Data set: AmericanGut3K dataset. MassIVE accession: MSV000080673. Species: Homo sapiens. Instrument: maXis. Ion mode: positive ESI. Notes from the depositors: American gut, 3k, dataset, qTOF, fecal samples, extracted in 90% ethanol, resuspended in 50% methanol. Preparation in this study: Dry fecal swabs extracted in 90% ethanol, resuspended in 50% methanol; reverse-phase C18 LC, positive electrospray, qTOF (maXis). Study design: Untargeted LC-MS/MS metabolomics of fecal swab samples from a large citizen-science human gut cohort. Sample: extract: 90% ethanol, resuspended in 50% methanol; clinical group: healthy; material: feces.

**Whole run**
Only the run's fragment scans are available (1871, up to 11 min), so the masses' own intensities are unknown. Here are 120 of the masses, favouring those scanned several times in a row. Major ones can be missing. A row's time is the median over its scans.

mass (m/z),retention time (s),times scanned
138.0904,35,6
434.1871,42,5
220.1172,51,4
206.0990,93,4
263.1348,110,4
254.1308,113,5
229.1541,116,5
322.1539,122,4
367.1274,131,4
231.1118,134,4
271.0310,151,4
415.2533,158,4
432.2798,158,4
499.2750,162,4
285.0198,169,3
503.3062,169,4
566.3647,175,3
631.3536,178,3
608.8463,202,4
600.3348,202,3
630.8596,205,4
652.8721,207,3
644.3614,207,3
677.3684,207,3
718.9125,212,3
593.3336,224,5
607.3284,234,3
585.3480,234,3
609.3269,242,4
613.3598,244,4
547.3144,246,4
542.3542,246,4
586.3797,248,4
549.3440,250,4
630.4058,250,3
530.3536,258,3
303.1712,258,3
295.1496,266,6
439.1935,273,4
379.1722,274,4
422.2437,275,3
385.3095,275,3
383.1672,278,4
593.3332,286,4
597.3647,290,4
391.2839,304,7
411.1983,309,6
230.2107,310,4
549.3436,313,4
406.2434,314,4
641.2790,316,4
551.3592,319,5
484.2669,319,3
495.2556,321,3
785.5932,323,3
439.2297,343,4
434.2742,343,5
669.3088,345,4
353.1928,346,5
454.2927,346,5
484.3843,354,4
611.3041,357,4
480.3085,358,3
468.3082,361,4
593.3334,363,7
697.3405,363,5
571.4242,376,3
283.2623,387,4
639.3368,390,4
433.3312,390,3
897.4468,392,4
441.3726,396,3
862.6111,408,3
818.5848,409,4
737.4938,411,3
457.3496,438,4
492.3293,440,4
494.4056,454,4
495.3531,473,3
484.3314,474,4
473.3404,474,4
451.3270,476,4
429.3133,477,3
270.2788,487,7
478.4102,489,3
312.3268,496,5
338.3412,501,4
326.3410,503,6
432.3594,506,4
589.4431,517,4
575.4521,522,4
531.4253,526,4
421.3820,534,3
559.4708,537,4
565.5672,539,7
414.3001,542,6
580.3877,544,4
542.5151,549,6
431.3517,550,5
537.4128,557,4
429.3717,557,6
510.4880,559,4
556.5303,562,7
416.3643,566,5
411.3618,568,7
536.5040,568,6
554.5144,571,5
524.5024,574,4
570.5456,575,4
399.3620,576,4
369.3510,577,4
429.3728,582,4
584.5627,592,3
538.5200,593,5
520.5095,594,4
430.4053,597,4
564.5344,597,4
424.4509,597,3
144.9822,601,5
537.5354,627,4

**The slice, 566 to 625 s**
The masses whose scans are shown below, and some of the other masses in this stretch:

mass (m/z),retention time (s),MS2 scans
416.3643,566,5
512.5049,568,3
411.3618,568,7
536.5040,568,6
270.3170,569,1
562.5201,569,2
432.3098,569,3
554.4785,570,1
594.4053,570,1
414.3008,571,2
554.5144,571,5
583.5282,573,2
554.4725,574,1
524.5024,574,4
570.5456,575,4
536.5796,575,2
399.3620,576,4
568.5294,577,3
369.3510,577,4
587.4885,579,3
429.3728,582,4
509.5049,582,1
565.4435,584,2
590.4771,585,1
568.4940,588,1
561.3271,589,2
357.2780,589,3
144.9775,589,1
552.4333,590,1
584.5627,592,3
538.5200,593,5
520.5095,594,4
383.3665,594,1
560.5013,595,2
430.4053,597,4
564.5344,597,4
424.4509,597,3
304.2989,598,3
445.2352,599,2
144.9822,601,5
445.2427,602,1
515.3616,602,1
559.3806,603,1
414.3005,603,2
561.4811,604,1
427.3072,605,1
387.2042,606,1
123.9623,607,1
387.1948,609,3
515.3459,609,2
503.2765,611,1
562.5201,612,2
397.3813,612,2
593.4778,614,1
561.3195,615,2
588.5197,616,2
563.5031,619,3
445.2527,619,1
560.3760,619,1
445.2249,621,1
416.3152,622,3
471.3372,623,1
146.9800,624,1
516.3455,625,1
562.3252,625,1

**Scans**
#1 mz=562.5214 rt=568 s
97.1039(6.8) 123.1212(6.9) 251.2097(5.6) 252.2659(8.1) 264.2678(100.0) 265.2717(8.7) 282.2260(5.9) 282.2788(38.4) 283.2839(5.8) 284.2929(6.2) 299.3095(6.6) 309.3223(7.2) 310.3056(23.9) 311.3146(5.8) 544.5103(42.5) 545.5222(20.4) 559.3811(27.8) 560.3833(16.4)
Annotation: The fragments point to ceramide: Cer 18:1;O2/18:2, C36H67NO3, [M+H]+.
Fragment ions: 252.2659 = C17H34N+; 264.2678 = C18H34N+; 282.2788 = C18H36NO+; 284.2929 = C18H38NO+; 544.5103 = C36H66NO2+

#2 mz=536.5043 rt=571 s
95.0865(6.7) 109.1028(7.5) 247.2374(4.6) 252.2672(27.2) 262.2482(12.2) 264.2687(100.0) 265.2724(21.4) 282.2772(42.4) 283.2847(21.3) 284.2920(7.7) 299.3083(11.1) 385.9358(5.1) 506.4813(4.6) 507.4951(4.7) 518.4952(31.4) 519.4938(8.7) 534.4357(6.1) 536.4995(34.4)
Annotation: Lipid: Cer 18:1;O2/16:1 (C34H65NO3, [M+H]+).
Fragment ions: 252.2672 = C17H34N+; 264.2687 = C18H34N+; 282.2772 = C18H36NO+; 284.2920 = C18H38NO+; 536.4995 = C34H66NO3+ (precursor)

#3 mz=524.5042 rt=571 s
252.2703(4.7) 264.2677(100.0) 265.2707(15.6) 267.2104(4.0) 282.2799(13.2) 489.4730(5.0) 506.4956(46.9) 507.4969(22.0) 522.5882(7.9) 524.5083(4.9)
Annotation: The fragments point to ceramide: Cer 18:1;O2/15:0, C33H65NO3, [M+H]+.
Fragment ions: 264.2677 = C18H34N+; 282.2799 = C18H36NO+

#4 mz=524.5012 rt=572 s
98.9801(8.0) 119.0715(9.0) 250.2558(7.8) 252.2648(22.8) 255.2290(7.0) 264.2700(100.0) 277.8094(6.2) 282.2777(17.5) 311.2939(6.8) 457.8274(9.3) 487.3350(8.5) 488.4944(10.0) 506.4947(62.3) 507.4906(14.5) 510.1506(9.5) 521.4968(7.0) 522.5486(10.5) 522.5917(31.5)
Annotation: ceramide; Cer 18:1;O2/15:0; C33H65NO3; [M+H]+. Double-bond positions are not determined.
Fragment ions: 255.2290 = C16H31O2+; 282.2777 = C18H36NO+; 311.2939 = C20H39O2+; 506.4947 = C33H64NO2+

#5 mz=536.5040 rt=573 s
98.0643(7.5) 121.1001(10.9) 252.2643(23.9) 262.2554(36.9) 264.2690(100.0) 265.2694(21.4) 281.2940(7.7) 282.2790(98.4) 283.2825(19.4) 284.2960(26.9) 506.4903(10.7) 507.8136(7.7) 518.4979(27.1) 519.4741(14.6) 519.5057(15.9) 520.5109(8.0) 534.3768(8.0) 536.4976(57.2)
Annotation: Level 3: Cer 18:1;O2/16:1 | C34H65NO3 | [M+H]+.
Fragment ions: 121.1001 = C9H13+; 264.2690 = C18H34N+; 282.2790 = C18H36NO+; 506.4903 = C33H64NO2+; 519.4741 = C34H63O3+; 536.4976 = C34H66NO3+ (precursor)

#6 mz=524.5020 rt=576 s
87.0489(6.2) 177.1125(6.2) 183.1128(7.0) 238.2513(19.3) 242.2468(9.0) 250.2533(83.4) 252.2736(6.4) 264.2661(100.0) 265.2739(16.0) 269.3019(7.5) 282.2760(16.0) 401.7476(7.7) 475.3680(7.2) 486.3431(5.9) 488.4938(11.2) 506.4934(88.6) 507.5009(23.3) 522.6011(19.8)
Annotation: [M+H]+ of Cer 33:1;O2, C33H65NO3 (rule-based lipid annotation).
Fragment ions: 238.2513 = C16H32N+; 242.2468 = C15H32NO+; 250.2533 = C17H32N+; 264.2661 = C18H34N+; 282.2760 = C18H36NO+; 506.4934 = C33H64NO2+

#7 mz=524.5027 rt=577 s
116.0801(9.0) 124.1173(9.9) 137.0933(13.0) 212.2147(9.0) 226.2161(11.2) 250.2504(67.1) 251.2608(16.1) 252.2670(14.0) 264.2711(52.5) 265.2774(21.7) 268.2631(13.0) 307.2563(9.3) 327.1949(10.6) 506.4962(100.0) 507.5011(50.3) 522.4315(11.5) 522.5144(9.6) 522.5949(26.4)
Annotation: Composition C33H66NO3+; not identified further. This scan alone may not settle the call.

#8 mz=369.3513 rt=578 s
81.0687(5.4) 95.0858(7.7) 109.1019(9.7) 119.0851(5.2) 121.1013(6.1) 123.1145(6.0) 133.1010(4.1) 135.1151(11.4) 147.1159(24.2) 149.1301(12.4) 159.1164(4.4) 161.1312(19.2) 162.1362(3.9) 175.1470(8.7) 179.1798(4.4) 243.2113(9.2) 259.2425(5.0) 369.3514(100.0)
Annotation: Composition C27H45+; not identified further. Possibly formed in the source.
Fragment ions: 81.0687 = C6H9+; 95.0858 = C7H11+; 109.1019 = C8H13+; 119.0851 = C9H11+; 121.1013 = C9H13+; 133.1010 = C10H13+; 147.1159 = C11H15+; 159.1164 = C12H15+; 161.1312 = C12H17+; 175.1470 = C13H19+; 179.1798 = C13H23+; 243.2113 = C18H27+; 259.2425 = C19H31+; 369.3514 = C27H45+ (precursor)

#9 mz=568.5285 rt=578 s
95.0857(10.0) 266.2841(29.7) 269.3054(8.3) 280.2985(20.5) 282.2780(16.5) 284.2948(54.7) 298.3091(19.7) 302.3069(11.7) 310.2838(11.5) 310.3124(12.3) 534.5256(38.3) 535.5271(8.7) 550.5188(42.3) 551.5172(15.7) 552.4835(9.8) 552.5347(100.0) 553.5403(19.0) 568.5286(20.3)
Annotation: Ion formula probably C35H70NO4+. This scan alone may not settle the call.

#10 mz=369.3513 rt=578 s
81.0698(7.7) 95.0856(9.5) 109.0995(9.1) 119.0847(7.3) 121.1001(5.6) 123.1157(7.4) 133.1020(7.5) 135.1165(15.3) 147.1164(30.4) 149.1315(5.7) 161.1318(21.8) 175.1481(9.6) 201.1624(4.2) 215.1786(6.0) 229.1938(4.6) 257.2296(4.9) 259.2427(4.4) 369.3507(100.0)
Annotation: Composition C27H45+; not identified further.
Fragment ions: 81.0698 = C6H9+; 95.0856 = C7H11+; 119.0847 = C9H11+; 121.1001 = C9H13+; 123.1157 = C9H15+; 135.1165 = C10H15+; 147.1164 = C11H15+; 149.1315 = C11H17+; 161.1318 = C12H17+; 175.1481 = C13H19+; 201.1624 = C15H21+; 215.1786 = C16H23+; 229.1938 = C17H25+; 259.2427 = C19H31+; 369.3507 = C27H45+ (precursor)

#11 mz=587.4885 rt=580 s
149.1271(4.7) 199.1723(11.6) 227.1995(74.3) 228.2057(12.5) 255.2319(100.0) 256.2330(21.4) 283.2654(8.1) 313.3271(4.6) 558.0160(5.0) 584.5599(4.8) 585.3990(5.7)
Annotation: Ion formula probably C34H67O7+. This scan alone may not settle the call.
Fragment ions: 227.1995 = C14H27O2+; 255.2319 = C16H31O2+

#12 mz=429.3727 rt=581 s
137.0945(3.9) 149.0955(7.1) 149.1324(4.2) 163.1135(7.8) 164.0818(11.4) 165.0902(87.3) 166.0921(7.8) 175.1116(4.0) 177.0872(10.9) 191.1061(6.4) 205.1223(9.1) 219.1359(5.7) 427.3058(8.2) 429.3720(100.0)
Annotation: Likely formula C29H48O2 ([M+H]+, ion C29H49O2+). Class: Prenol lipids.
Fragment ions: 137.0945 = C9H13O+; 149.0955 = C10H13O+; 149.1324 = C11H17+; 164.0818 = C10H12O2+•; 165.0902 = C10H13O2+; 175.1116 = C12H15O+; 191.1061 = C12H15O2+; 205.1223 = C13H17O2+; 219.1359 = C14H19O2+; 429.3720 = C29H49O2+ (precursor)

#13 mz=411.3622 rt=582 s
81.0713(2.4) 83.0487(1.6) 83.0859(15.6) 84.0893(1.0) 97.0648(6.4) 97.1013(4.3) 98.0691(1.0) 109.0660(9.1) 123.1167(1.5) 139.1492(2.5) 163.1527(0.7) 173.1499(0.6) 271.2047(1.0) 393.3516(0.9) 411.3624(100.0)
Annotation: Likely formula C29H46O ([M+H]+, ion C29H47O+).
Fragment ions: 83.0487 = C5H7O+; 83.0859 = C6H11+; 97.0648 = C6H9O+; 97.1013 = C7H13+; 123.1167 = C9H15+; 271.2047 = C19H27O+; 393.3516 = C29H45+; 411.3624 = C29H47O+ (precursor)
Ranked candidates for C29H46O [M+H]+: Stigmasta-4,22-dien-3-one, CCC(C=CC(C)C1CCC2C3CCC4=CC(=O)CCC4(C)C3CCC12C)C(C)C 49%; C=C(C)C(C)(C)CCC(C)C1CCC2C3CCC4=CC(=O)CCC4(C)C3CCC12C 4%; CCC(=CCC(C)C)C(C)C1CCC2C3CCC4=CC(=O)CCC4(C)C3CCC12C 4%; other 43%

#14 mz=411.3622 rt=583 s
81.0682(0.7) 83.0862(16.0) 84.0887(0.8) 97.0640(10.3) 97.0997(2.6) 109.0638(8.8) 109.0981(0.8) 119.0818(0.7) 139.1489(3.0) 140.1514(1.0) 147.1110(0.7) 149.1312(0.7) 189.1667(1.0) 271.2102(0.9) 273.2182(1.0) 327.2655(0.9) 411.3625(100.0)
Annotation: Likely formula C29H46O ([M+H]+, ion C29H47O+).
Fragment ions: 83.0862 = C6H11+; 97.0640 = C6H9O+; 97.0997 = C7H13+; 109.0638 = C7H9O+; 149.1312 = C11H17+; 273.2182 = C19H29O+; 327.2655 = C23H35O+; 411.3625 = C29H47O+ (precursor)
Ranked candidates for C29H46O [M+H]+: Stigmasta-4,22-dien-3-one, CCC(C=CC(C)C1CCC2C3CCC4=CC(=O)CCC4(C)C3CCC12C)C(C)C 49%; C=C(C)C(C)(C)CCC(C)C1CCC2C3CCC4=CC(=O)CCC4(C)C3CCC12C 4%; CCC(=CCC(C)C)C(C)C1CCC2C3CCC4=CC(=O)CCC4(C)C3CCC12C 4%; other 43%

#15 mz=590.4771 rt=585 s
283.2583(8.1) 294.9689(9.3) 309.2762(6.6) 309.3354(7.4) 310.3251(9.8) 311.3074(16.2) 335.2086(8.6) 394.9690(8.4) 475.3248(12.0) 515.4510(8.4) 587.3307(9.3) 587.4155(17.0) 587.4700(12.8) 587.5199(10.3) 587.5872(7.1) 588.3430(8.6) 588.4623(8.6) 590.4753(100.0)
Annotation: Ion formula probably C36H64NO5+. This scan alone may not settle the call.

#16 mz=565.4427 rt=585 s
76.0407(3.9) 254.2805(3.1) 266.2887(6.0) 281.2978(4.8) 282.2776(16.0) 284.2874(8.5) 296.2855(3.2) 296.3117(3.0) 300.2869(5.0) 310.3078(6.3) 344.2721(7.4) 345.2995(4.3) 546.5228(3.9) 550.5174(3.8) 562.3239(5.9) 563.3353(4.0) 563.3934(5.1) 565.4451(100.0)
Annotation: Ion formula probably C32H62NaO6+. This ion alone may not settle the call.

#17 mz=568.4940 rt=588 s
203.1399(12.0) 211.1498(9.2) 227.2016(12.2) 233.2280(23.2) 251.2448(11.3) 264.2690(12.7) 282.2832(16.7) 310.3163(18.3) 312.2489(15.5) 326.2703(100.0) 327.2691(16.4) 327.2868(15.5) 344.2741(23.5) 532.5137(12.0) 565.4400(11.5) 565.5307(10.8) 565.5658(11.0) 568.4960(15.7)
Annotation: Ion formula probably C34H66NO5+. This scan alone may not settle the call.

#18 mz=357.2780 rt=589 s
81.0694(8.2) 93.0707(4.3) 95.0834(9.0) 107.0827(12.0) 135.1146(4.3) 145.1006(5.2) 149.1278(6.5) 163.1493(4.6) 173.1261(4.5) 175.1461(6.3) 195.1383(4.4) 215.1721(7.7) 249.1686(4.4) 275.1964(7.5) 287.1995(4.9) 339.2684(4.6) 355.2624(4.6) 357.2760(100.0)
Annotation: Ion formula probably C24H37O2+.

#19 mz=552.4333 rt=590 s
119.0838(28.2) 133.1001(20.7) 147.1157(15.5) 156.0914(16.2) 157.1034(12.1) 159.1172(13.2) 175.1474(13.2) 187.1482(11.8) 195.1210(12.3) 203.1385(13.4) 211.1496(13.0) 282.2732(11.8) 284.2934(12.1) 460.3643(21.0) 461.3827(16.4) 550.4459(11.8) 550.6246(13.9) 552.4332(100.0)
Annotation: Low-mass fragments fit 159.1172 C12H15+.

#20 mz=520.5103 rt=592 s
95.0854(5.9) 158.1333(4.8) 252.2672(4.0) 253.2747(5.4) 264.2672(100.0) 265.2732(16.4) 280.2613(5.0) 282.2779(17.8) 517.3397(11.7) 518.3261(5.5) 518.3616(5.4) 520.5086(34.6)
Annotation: Composition C34H66NO2+; not identified further. Class: Sphingolipids.
Fragment ions: 95.0854 = C7H11+; 252.2672 = C17H34N+; 264.2672 = C18H34N+; 280.2613 = C18H34NO+; 282.2779 = C18H36NO+; 520.5086 = C34H66NO2+ (precursor)

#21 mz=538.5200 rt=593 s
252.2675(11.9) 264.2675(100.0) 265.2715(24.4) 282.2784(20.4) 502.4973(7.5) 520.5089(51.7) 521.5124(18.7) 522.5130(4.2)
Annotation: Cer 18:1;O2/16:0, C34H67NO3, [M+H]+; ceramide by its class-specific fragments.
Fragment ions: 252.2675 = C17H34N+; 264.2675 = C18H34N+; 282.2784 = C18H36NO+; 502.4973 = C34H64NO+; 520.5089 = C34H66NO2+

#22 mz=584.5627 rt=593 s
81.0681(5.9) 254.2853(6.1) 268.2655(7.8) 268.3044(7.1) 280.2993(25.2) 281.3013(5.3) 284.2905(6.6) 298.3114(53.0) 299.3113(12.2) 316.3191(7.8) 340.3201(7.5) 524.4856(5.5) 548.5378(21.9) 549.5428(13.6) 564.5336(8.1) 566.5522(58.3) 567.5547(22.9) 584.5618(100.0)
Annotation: Likely formula C36H73NO4 ([M+H]+, ion C36H74NO4+). Class: Sphingolipids.
Fragment ions: 280.2993 = C19H38N+; 298.3114 = C19H40NO+; 316.3191 = C19H42NO2+; 340.3201 = C21H42NO2+; 548.5378 = C36H70NO2+; 566.5522 = C36H72NO3+; 584.5618 = C36H74NO4+ (precursor)

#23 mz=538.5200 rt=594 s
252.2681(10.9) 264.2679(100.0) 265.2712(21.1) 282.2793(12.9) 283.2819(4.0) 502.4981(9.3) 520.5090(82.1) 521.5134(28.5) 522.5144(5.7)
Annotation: Level 3: Cer 18:1;O2/16:0 | C34H67NO3 | [M+H]+.
Fragment ions: 252.2681 = C17H34N+; 264.2679 = C18H34N+; 282.2793 = C18H36NO+; 502.4981 = C34H64NO+; 520.5090 = C34H66NO2+

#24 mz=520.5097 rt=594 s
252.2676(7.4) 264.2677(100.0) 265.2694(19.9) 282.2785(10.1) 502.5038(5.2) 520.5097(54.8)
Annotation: Appears at about the same time as scan 21, and the two masses fit one molecule, C34H67NO3, as [M+H]+ there and [M+H-H2O]+ here. So this ion is probably C34H66NO2+.
Fragment ions: 252.2676 = C17H34N+; 264.2677 = C18H34N+; 282.2785 = C18H36NO+; 520.5097 = C34H66NO2+ (precursor)

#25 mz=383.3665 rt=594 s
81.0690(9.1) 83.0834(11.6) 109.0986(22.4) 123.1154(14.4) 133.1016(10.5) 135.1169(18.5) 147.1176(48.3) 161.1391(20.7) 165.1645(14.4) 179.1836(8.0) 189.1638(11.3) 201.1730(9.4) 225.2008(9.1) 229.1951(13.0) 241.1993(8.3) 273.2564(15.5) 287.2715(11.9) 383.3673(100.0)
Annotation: Composition C28H47+; not identified further.

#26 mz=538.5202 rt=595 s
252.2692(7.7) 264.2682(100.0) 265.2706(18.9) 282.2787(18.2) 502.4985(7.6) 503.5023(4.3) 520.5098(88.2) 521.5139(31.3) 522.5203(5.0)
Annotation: Lipid: Cer 18:1;O2/16:0 (C34H67NO3, [M+H]+).
Fragment ions: 252.2692 = C17H34N+; 264.2682 = C18H34N+; 282.2787 = C18H36NO+; 502.4985 = C34H64NO+; 520.5098 = C34H66NO2+

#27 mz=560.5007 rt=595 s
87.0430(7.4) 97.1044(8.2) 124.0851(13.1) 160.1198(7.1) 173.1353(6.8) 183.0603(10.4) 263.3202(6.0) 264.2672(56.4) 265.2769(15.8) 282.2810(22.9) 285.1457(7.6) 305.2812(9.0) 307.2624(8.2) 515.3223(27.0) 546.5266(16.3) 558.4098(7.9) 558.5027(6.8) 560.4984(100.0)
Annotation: Comes out with scan 21, and together they fit one molecule, C34H67NO3, as [M+H]+ there and [M+Na]+ here. The ion is then C34H67NNaO3+.

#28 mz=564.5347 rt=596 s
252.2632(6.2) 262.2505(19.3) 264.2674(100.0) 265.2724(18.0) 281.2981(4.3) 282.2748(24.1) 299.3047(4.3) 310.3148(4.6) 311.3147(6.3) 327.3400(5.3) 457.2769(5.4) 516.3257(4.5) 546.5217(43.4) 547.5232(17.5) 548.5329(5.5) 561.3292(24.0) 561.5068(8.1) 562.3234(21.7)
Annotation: Likely formula C36H69NO3 ([M+H]+, ion C36H70NO3+).
Fragment ions: 262.2505 = C18H32N+; 264.2674 = C18H34N+; 546.5217 = C36H68NO2+

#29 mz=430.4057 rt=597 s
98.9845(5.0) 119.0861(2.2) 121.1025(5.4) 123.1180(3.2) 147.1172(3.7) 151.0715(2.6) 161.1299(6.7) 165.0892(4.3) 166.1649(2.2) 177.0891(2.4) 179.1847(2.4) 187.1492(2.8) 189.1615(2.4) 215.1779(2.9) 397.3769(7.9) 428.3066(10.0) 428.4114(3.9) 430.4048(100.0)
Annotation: Ion formula probably C29H52NO+. This scan alone may not settle the call.

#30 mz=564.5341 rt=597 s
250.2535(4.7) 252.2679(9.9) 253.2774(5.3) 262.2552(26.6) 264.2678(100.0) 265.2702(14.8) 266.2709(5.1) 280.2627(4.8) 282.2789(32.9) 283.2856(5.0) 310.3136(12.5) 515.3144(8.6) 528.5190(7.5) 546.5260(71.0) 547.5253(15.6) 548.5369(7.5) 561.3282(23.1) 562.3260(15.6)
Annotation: Level 3: Cer 18:1;O2/18:1 | C36H69NO3 | [M+H]+.
Fragment ions: 250.2535 = C17H32N+; 252.2679 = C17H34N+; 264.2678 = C18H34N+; 280.2627 = C18H34NO+; 282.2789 = C18H36NO+; 546.5260 = C36H68NO2+

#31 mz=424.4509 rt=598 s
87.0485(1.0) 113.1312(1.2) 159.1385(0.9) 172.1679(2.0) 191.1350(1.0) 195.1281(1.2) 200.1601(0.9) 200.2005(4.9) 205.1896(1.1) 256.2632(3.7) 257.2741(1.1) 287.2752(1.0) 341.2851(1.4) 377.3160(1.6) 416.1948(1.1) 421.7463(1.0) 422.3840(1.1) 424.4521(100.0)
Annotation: Ion formula probably C28H58NO+.

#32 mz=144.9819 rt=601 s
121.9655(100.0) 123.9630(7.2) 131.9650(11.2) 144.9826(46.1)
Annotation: Likely inorganic or metal-containing ion.

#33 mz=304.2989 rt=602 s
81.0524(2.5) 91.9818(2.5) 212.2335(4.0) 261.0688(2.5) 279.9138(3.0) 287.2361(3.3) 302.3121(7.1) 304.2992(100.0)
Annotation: Ion formula probably C21H38N+.

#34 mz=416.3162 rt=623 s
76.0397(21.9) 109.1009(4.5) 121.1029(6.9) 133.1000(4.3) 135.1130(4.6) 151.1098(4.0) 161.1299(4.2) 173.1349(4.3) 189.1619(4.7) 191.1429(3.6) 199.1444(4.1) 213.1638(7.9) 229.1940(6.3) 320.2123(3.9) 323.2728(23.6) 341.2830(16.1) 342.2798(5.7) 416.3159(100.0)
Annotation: [M+H-H2O]+ of C26H43NO4: Glycolithocholic acid, CC(CCC(=O)NCC(=O)O)C1CCC2C3CCC4CC(O)CCC4(C)C3CCC12C, or an isomer much like it.
Fragment ions: 76.0397 = C2H6NO2+; 109.1009 = C8H13+; 133.1000 = C10H13+; 189.1619 = C14H21+; 191.1429 = C13H19O+; 213.1638 = C16H21+; 229.1940 = C17H25+; 320.2123 = C23H28O+•; 323.2728 = C24H35+; 341.2830 = C24H37O+; 342.2798 = C23H36NO+; 416.3159 = C26H42NO3+ (precursor)
Ranked candidates for C26H43NO4 [M+H-H2O]+: Glycolithocholic acid, CC(CCC(=O)NCC(=O)O)C1CCC2C3CCC4CC(O)CCC4(C)C3CCC12C 46%; other 54%

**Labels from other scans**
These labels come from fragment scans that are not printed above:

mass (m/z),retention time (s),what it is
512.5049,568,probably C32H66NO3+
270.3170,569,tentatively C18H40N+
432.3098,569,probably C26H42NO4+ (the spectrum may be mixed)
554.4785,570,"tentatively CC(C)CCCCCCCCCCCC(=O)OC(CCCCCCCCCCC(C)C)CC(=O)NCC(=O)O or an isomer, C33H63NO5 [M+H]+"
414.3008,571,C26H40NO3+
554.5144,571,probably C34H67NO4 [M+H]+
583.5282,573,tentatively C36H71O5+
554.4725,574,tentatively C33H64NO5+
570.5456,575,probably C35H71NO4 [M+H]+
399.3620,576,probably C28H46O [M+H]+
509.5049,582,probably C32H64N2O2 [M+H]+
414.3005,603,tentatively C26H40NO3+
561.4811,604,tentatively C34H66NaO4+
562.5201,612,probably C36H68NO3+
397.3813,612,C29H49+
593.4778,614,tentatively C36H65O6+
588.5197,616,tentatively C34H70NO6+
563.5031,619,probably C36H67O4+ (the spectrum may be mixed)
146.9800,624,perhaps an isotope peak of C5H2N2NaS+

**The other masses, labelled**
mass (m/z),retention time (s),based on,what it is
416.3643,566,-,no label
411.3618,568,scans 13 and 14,probably C29H46O [M+H]+
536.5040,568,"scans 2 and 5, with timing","Cer 18:1;O2/16:1, C34H65NO3 [M+H]+, though it may just be [M+H-H2O]+ of the molecule that gives 554.5144 (C34H67NO4)"
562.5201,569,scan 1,"Cer 18:1;O2/18:2, C36H67NO3 [M+H]+"
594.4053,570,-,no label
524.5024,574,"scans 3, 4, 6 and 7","Cer 18:1;O2/15:0, C33H65NO3 [M+H]+"
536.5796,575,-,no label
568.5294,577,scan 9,tentatively C35H70NO4+
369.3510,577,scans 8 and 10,C27H45+
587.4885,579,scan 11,tentatively C34H67O7+
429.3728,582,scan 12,probably C29H48O2 [M+H]+
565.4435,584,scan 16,tentatively C32H62NaO6+
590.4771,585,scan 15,tentatively C36H64NO5+
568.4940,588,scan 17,tentatively C34H66NO5+
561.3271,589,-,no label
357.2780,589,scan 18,tentatively C24H37O2+
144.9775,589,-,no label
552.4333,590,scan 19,no label
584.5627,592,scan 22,probably C36H73NO4 [M+H]+
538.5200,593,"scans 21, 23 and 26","Cer 18:1;O2/16:0, C34H67NO3 [M+H]+"
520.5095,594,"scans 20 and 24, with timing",probably [M+H-H2O]+ of the molecule that gives 538.5200 (Cer 18:1;O2/16:0)
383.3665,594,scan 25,probably C28H47+
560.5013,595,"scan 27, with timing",probably [M+Na]+ of the molecule that gives 538.5200 (Cer 18:1;O2/16:0)
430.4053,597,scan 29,tentatively C29H52NO+
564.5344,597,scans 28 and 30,"Cer 18:1;O2/18:1, C36H69NO3 [M+H]+"
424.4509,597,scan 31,tentatively C28H58NO+
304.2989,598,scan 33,tentatively C21H38N+
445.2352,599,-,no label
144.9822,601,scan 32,probably an inorganic or metal-containing ion
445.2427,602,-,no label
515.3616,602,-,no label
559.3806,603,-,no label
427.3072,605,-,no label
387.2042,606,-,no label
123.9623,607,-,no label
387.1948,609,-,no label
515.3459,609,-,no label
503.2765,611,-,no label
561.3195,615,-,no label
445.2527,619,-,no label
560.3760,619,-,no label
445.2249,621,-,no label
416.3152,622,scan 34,"Glycolithocholic acid or an isomer, C26H43NO4 [M+H-H2O]+"
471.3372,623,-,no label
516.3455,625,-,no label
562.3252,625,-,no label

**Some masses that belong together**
- At 593 s, 3 masses probably come from one molecule, Cer 18:1;O2/16:0 (C34H67NO3): 538.5200 [M+H]+, 560.5013 [M+Na]+ and 520.5095 [M+H-H2O]+.